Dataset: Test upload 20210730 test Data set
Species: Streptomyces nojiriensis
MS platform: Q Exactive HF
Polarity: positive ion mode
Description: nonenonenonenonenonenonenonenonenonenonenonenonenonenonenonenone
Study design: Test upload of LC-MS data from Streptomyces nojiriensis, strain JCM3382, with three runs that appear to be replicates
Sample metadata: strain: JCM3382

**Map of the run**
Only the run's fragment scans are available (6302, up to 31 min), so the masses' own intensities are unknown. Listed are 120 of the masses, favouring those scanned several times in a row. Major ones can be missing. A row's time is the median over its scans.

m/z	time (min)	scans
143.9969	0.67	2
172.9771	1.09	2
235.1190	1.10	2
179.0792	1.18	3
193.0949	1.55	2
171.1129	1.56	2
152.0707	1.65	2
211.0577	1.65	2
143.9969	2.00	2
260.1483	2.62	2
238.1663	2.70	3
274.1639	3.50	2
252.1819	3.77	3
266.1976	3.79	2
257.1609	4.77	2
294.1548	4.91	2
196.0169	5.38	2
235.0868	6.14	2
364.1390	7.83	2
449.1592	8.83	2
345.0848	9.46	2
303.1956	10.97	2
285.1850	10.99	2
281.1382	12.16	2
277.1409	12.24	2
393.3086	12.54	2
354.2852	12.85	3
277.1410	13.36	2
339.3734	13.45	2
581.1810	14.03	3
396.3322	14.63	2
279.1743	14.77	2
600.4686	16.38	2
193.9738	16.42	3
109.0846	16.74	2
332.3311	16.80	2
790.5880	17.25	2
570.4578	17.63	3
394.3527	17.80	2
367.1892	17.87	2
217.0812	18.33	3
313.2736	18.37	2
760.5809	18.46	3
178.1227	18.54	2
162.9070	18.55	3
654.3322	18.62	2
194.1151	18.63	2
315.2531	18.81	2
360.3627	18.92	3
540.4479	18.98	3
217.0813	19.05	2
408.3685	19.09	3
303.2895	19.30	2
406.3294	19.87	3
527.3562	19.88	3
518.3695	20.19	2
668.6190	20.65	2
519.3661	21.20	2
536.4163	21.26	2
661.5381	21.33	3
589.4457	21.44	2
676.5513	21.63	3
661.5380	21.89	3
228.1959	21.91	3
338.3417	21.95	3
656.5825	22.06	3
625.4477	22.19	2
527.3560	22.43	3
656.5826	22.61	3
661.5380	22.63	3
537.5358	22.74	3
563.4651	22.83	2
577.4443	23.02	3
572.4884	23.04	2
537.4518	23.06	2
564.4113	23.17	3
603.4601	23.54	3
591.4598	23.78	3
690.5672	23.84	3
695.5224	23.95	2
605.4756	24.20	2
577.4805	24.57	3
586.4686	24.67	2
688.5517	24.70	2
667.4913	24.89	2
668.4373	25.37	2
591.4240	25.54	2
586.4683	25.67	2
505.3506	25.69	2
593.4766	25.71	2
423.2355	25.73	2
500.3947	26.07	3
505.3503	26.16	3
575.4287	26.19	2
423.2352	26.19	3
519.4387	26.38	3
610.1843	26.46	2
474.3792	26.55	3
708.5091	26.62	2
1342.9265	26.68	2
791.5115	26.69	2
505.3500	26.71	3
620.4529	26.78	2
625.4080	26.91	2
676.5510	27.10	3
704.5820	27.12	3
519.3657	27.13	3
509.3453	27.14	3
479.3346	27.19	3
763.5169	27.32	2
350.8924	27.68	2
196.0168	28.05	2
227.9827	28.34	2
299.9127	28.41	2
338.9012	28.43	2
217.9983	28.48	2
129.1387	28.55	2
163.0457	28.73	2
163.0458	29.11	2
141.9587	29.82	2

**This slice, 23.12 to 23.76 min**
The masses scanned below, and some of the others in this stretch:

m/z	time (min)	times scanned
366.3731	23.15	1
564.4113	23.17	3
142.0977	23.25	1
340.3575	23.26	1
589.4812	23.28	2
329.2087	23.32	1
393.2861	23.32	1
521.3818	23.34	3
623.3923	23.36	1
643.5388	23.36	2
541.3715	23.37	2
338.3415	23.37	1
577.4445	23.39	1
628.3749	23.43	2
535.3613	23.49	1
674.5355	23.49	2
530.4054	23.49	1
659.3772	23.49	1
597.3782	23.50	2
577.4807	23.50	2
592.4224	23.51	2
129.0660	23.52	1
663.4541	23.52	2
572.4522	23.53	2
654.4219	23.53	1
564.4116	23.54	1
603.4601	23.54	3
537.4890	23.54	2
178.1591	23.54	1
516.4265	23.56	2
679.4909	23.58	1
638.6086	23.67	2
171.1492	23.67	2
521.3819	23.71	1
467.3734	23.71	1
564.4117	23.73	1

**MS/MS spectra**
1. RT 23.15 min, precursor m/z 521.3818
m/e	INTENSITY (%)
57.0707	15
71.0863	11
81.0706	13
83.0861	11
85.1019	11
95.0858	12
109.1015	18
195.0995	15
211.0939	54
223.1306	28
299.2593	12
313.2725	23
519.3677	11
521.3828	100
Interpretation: Tentative composition C29H54NaO6+.
Peak assignments: 521.3828 precursor; 299.2593 C18H35O3+; 223.1306 C11H20NaO3+; 211.0939 C9H16NaO4+; 195.0995 C9H16NaO3+; 109.1015 C8H13+; 95.0858 C7H11+; 85.1019 C6H13+; 83.0861 C6H11+; 81.0706 C6H9+; 71.0863 C5H11+; 57.0707 C4H9+

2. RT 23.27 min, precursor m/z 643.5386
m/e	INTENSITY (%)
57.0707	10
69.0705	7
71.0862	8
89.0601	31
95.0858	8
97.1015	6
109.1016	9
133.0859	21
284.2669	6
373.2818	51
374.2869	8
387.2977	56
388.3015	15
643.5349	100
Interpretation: By mass alone: 133.0859 C6H13O3+, 109.1016 C8H13+, 97.1015 C7H13+, 95.0858 C7H11+, 89.0601 C4H9O2+. Possible markers: 133.0859 (polyethylene glycol unit), 89.0601 (polyethylene glycol unit). No confident formula. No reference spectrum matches.

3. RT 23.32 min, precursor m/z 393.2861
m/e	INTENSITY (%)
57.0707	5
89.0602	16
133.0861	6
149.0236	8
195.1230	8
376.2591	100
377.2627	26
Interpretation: Tentative composition C21H37N4O3+.

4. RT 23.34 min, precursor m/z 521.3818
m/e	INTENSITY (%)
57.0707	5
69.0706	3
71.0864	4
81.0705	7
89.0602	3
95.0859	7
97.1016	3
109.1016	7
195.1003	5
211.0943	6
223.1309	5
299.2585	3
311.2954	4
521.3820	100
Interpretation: Tentative composition C29H54NaO6+.
Peak assignments: 521.3820 precursor; 311.2954 C20H39O2+; 299.2585 C18H35O3+; 223.1309 C11H20NaO3+; 211.0943 C9H16NaO4+; 195.1003 C9H16NaO3+; 109.1016 C8H13+; 97.1016 C7H13+; 95.0859 C7H11+; 81.0705 C6H9+; 71.0864 C5H11+; 69.0706 C5H9+; 57.0707 C4H9+

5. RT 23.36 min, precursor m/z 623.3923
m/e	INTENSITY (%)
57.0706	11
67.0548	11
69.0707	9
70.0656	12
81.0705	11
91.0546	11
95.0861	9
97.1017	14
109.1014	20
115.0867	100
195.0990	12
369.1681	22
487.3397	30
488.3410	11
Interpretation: By mass alone: 115.0867 C5H11N2O+, 109.1014 C8H13+, 97.1017 C7H13+, 95.0861 C7H11+, 91.0546 C7H7+, 81.0705 C6H9+, 70.0656 C4H8N+, 67.0548 C5H7+. No confident formula. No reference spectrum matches.

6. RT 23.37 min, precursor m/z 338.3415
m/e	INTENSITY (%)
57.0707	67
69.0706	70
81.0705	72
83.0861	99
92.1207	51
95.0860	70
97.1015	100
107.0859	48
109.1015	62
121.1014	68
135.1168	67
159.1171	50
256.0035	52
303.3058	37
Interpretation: A weak lead: FA 22:1 amide, C22H43NO, [M+H]+.
Peak assignments: 303.3058 C22H39+ (H2O + NH3 lost); 135.1168 C10H15+; 121.1014 C9H13+; 109.1015 C8H13+; 107.0859 C8H11+; 97.1015 C7H13+; 95.0860 C7H11+; 83.0861 C6H11+; 81.0705 C6H9+; 69.0706 C5H9+; 57.0707 C4H9+

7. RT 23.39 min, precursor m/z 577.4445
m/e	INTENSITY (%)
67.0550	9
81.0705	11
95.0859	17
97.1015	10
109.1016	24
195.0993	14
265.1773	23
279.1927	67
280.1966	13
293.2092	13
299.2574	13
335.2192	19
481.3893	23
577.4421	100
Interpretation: By mass alone: 109.1016 C8H13+, 97.1015 C7H13+, 95.0859 C7H11+, 81.0705 C6H9+. No confident formula. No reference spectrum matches.

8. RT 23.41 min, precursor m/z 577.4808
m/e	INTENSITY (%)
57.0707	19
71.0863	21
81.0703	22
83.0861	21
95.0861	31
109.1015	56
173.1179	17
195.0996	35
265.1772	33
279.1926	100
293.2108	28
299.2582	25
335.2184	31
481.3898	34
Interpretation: By mass alone: 173.1179 C9H17O3+, 109.1015 C8H13+, 95.0861 C7H11+, 83.0861 C6H11+, 81.0703 C6H9+. No confident formula. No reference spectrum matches.

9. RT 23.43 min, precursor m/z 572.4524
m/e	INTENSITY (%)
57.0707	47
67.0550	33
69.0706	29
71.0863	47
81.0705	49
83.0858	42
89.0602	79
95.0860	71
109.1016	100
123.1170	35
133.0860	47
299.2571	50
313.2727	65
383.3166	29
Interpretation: Tentative composition C32H62NO7+.
Peak assignments: 383.3166 C23H43O4+; 123.1170 C9H15+; 109.1016 C8H13+; 95.0860 C7H11+; 83.0858 C6H11+; 81.0705 C6H9+; 71.0863 C5H11+; 69.0706 C5H9+; 67.0550 C5H7+; 57.0707 C4H9+

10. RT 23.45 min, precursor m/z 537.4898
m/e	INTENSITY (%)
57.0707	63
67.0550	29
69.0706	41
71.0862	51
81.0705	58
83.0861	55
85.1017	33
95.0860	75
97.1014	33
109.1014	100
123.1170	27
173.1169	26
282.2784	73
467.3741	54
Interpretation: By mass alone: 123.1170 C9H15+, 109.1014 C8H13+, 97.1014 C7H13+, 95.0860 C7H11+, 85.1017 C6H13+, 83.0861 C6H11+, 81.0705 C6H9+. No confident formula. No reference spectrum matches.

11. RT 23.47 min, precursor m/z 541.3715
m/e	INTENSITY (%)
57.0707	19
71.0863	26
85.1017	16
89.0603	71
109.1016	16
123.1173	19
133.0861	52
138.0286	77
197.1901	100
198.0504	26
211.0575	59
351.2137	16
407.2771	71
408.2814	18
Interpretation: By mass alone: 133.0861 C6H13O3+, 123.1173 C9H15+, 109.1016 C8H13+, 89.0603 C4H9O2+, 85.1017 C6H13+. Possible markers: 133.0861 (polyethylene glycol unit), 89.0603 (polyethylene glycol unit). No confident formula. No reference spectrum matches.

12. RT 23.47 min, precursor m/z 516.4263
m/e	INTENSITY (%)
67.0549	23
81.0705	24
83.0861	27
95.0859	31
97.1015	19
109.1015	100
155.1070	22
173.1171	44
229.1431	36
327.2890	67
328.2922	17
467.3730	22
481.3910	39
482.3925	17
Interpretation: Tentative composition C29H58NO6+.
Peak assignments: 481.3910 C29H53O5+ (H2O + NH3 lost); 467.3730 C28H51O5+; 229.1431 C12H21O4+; 173.1171 C9H17O3+; 155.1070 C9H15O2+; 109.1015 C8H13+; 97.1015 C7H13+; 95.0859 C7H11+; 83.0861 C6H11+; 81.0705 C6H9+; 67.0549 C5H7+

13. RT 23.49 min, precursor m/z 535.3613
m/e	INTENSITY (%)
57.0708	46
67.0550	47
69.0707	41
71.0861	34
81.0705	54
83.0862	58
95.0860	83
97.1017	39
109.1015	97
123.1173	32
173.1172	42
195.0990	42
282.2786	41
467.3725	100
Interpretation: Tentative composition C29H52NaO7+. Another ion of the same compound would help confirm this.
Peak assignments: 195.0990 C9H16NaO3+; 173.1172 C9H17O3+; 123.1173 C9H15+; 109.1015 C8H13+; 97.1017 C7H13+; 95.0860 C7H11+; 83.0862 C6H11+; 81.0705 C6H9+; 71.0861 C5H11+; 69.0707 C5H9+; 67.0550 C5H7+; 57.0708 C4H9+

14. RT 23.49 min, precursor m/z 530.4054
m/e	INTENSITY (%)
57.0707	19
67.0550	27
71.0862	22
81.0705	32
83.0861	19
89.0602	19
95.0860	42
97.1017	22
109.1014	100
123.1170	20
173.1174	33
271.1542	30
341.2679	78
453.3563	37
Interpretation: By mass alone: 173.1174 C9H17O3+, 123.1170 C9H15+, 109.1014 C8H13+, 97.1017 C7H13+, 95.0860 C7H11+, 89.0602 C4H9O2+, 83.0861 C6H11+, 81.0705 C6H9+. Possible markers: 89.0602 (polyethylene glycol unit). No confident formula. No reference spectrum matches.

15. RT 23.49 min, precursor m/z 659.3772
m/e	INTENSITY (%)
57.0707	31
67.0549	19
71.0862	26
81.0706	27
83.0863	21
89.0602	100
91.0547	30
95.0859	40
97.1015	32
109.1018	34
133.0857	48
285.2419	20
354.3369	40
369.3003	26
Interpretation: By mass alone: 133.0857 C6H13O3+, 109.1018 C8H13+, 97.1015 C7H13+, 95.0859 C7H11+, 91.0547 C7H7+, 89.0602 C4H9O2+. Possible markers: 133.0857 (polyethylene glycol unit), 91.0547 (benzyl or tropylium), 89.0602 (polyethylene glycol unit). No confident formula. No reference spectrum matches.

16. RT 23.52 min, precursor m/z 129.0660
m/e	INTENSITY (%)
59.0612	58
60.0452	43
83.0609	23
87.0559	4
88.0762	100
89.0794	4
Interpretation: Ion formula C5H9N2O2+; adduct and structure open.
Peak assignments: 83.0609 C4H7N2+ (CH2O2 lost); 60.0452 C2H6NO+ (C3H3NO lost); 59.0612 C2H7N2+ (C3H2O2 lost)

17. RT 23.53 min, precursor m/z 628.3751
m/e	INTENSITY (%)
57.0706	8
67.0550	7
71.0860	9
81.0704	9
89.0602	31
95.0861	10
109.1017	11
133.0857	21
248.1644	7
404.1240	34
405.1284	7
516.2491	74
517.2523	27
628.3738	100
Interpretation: Bemotrizinol, CCCCC(CC)COc1ccc(-c2nc(-c3ccc(OC)cc3)nc(-c3ccc(OCC(CC)CCCC)cc3O)n2)c(O)c1 or a close isomer (C38H49N3O5, [M+H]+). Class: Phenol ethers.
Peak assignments: 628.3738 precursor; 516.2491 C30H34N3O5+; 404.1240 C22H18N3O5+; 248.1644 C15H22NO2+; 109.1017 C8H13+; 95.0861 C7H11+; 81.0704 C6H9+; 71.0860 C5H11+; 67.0550 C5H7+; 57.0706 C4H9+
Candidates for C38H49N3O5 [M+H]+, with the chance of each: Bemotrizinol, CCCCC(CC)COc1ccc(-c2nc(-c3ccc(OC)cc3)nc(-c3ccc(OCC(CC)CCCC)cc3O)n2)c(O)c1 0.43; something else 0.57

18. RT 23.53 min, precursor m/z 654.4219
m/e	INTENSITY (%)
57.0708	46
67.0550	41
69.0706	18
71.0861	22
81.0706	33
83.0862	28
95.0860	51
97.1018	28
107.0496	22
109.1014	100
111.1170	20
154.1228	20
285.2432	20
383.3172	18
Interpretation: By mass alone: 154.1228 C9H16NO+, 111.1170 C8H15+, 109.1014 C8H13+, 107.0496 C7H7O+, 97.1018 C7H13+, 95.0860 C7H11+, 83.0862 C6H11+, 71.0861 C5H11+. No confident formula. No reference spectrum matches.

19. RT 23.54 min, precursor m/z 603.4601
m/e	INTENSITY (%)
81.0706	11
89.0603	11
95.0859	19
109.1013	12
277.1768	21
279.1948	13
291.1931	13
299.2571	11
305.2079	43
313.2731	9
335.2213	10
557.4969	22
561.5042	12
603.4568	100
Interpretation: By mass alone: 109.1013 C8H13+, 95.0859 C7H11+, 89.0603 C4H9O2+. Possible markers: 89.0603 (polyethylene glycol unit). No confident formula. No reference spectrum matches.

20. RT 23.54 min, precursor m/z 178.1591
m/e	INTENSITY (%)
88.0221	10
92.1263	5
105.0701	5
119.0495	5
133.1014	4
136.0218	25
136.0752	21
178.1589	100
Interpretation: Losses from the precursor: C2H7N to 133.1014. By mass alone: 133.1014 C10H13+, 105.0701 C8H9+. No confident formula. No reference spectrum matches.

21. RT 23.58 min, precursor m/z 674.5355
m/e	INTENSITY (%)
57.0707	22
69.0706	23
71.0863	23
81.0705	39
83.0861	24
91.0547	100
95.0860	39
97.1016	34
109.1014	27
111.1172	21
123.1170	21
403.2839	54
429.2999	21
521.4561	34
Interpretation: Ion C41H72NO6+, likely [M+NH4]+ of C41H68O6; structure open. Class: Glycerolipids.
Peak assignments: 521.4561 C33H61O4+; 429.2999 C27H41O4+; 123.1170 C9H15+; 111.1172 C8H15+; 109.1014 C8H13+; 97.1016 C7H13+; 95.0860 C7H11+; 91.0547 C7H7+; 83.0861 C6H11+; 81.0705 C6H9+; 71.0863 C5H11+; 69.0706 C5H9+; 57.0707 C4H9+

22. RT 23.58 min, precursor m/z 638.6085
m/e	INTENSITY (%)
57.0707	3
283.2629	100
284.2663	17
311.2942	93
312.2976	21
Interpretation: Ion formula C40H80NO4+; adduct and structure open.
Peak assignments: 311.2942 C20H39O2+; 283.2629 C18H35O2+

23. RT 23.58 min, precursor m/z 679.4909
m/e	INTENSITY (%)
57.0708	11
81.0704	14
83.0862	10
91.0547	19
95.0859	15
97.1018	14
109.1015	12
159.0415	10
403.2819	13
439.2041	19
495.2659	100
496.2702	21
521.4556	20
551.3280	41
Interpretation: Ion formula C41H68NaO6+; adduct and structure open. Another ion of the same compound would help confirm this. Much of the strong signal is not assigned to this ion.

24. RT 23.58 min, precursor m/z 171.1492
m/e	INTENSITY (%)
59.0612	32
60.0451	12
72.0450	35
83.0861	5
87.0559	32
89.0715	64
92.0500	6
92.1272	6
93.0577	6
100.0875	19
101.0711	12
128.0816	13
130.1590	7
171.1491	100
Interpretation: Ion C9H19N2O+, likely [M+H]+ of C9H18N2O; structure open.
Peak assignments: 171.1491 precursor; 101.0711 C4H9N2O+ (C5H10 lost); 92.0500 C6H6N+; 89.0715 C3H9N2O+ (C6H10 lost); 87.0559 C3H7N2O+ (C6H12 lost); 83.0861 C6H11+ (C3H8N2O lost); 72.0450 C3H6NO+ (C6H13N lost); 60.0451 C2H6NO+; 59.0612 C2H7N2+

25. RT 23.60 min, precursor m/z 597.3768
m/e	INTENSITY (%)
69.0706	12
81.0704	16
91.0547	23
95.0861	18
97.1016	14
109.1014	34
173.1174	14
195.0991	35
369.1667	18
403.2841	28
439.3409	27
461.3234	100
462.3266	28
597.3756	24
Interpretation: By mass alone: 173.1174 C9H17O3+, 109.1014 C8H13+, 97.1016 C7H13+, 95.0861 C7H11+, 91.0547 C7H7+, 81.0704 C6H9+. Possible markers: 91.0547 (benzyl or tropylium). No confident formula. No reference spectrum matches.

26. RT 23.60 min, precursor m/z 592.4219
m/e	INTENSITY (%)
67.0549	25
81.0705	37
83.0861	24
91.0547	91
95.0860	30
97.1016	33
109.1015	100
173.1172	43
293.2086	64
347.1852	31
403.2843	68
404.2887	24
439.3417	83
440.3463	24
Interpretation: By mass alone: 173.1172 C9H17O3+, 109.1015 C8H13+, 97.1016 C7H13+, 95.0860 C7H11+, 91.0547 C7H7+, 83.0861 C6H11+, 81.0705 C6H9+. Possible markers: 91.0547 (benzyl or tropylium). No confident formula. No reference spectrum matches.

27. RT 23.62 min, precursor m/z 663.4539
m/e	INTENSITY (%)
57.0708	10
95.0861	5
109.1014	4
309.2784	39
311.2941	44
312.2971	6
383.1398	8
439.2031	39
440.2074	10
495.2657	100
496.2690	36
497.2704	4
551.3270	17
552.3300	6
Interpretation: [M+H]+ of C42H63O4P; a weak lead is Tris(2,4-di-tert-butylphenyl)phosphate, CC(C)(C)c1ccc(OP(=O)(Oc2ccc(C(C)(C)C)cc2C(C)(C)C)Oc2ccc(C(C)(C)C)cc2C(C)(C)C)c(C(C)(C)C)c1 or something close to it.
Peak assignments: 495.2657 C30H40O4P+; 439.2031 C26H32O4P+; 95.0861 C7H11+; 57.0708 C4H9+
Candidates for C42H63O4P [M+H]+, with the chance of each: Tris(2,4-di-tert-butylphenyl)phosphate, CC(C)(C)c1ccc(OP(=O)(Oc2ccc(C(C)(C)C)cc2C(C)(C)C)Oc2ccc(C(C)(C)C)cc2C(C)(C)C)c(C(C)(C)C)c1 0.21; tris(3,5-ditert-butylphenyl) phosphate, CC(C)(C)c1cc(OP(=O)(Oc2cc(C(C)(C)C)cc(C(C)(C)C)c2)Oc2cc(C(C)(C)C)cc(C(C)(C)C)c2)cc(C(C)(C)C)c1 0.04; something else 0.75

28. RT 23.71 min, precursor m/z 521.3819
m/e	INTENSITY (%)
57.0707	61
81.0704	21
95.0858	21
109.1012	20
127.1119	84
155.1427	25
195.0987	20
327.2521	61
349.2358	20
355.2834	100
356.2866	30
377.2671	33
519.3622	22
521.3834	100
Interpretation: Ion C29H54NaO6+, likely [M+Na]+ of C29H54O6; structure open. Class: Glycerolipids.
Peak assignments: 521.3834 precursor; 377.2671 C21H38NaO4+; 355.2834 C19H40NaO4+; 349.2358 C19H34NaO4+; 327.2521 C17H36NaO4+; 195.0987 C9H16NaO3+; 155.1427 C10H19O+; 127.1119 C8H15O+; 109.1012 C8H13+; 95.0858 C7H11+; 81.0704 C6H9+; 57.0707 C4H9+

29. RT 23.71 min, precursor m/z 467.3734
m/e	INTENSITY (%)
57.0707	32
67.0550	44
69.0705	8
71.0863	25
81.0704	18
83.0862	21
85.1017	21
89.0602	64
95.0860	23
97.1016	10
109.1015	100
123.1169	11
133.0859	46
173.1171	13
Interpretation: Tentative composition C28H51O5+.
Peak assignments: 173.1171 C9H17O3+; 123.1169 C9H15+; 109.1015 C8H13+; 97.1016 C7H13+; 95.0860 C7H11+; 85.1017 C6H13+; 83.0862 C6H11+; 81.0704 C6H9+; 71.0863 C5H11+; 69.0705 C5H9+; 67.0550 C5H7+; 57.0707 C4H9+

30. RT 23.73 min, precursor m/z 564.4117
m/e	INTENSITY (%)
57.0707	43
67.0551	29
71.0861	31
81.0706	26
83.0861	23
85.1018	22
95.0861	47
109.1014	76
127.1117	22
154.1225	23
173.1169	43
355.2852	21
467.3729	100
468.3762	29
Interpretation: Ranked ion formulas (unconfirmed): C29H58NO9+, score 0.54. If C29H58NO9+: assigned ions: 467.3729 C28H51O5+, 355.2852 C21H39O4+, 173.1169 C9H17O3+, 154.1225 C9H16NO+, 127.1117 C8H15O+, 109.1014 C8H13+, 95.0861 C7H11+, 85.1018 C6H13+, 83.0861 C6H11+, 81.0706 C6H9+, 71.0861 C5H11+, 67.0551 C5H7+, 57.0707 C4H9+. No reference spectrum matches.

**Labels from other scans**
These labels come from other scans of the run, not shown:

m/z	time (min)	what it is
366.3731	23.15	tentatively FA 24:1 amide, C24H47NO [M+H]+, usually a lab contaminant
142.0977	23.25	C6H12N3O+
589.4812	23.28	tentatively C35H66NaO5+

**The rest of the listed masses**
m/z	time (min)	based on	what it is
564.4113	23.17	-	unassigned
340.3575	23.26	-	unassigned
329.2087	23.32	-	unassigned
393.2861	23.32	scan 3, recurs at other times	tentatively C21H37N4O3+ (perhaps background, or a peak's tail)
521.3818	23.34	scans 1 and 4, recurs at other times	tentatively C29H54NaO6+ (perhaps background, or a peak's tail)
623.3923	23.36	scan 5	unassigned
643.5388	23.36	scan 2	unassigned
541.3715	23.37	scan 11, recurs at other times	unassigned (perhaps background, or a peak's tail)
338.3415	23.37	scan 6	tentatively FA 22:1 amide, C22H43NO [M+H]+, usually a lab contaminant
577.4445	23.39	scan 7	unassigned
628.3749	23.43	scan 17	Bemotrizinol or an isomer, C38H49N3O5 [M+H]+, usually a lab contaminant
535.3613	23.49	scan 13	tentatively C29H52NaO7+
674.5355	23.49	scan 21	probably C41H68O6 [M+NH4]+
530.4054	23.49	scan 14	unassigned
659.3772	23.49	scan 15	unassigned
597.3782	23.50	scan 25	unassigned
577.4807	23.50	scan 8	unassigned
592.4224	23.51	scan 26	unassigned
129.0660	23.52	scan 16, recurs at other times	C5H9N2O2+ (perhaps background, or a peak's tail)
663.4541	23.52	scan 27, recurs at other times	tentatively Tris(2,4-di-tert-butylphenyl)phosphate or an isomer, C42H63O4P [M+H]+, usually a lab contaminant (perhaps background, or a peak's tail)
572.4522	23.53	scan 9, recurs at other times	tentatively C32H62NO7+ (perhaps background, or a peak's tail)
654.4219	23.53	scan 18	unassigned
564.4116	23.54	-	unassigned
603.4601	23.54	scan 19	unassigned
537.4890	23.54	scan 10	unassigned
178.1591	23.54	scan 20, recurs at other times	unassigned (perhaps background, or a peak's tail)
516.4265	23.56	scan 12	tentatively C29H58NO6+
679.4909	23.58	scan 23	probably C41H68NaO6+ (the spectrum may be mixed)
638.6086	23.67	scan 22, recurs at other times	C40H80NO4+ (perhaps background, or a peak's tail)
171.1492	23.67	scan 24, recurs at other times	probably C9H18N2O [M+H]+ (perhaps background, or a peak's tail)
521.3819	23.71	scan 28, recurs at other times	probably C29H54O6 [M+Na]+ (perhaps background, or a peak's tail)
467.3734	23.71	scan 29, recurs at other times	tentatively C28H51O5+ (perhaps background, or a peak's tail)
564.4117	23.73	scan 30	unassigned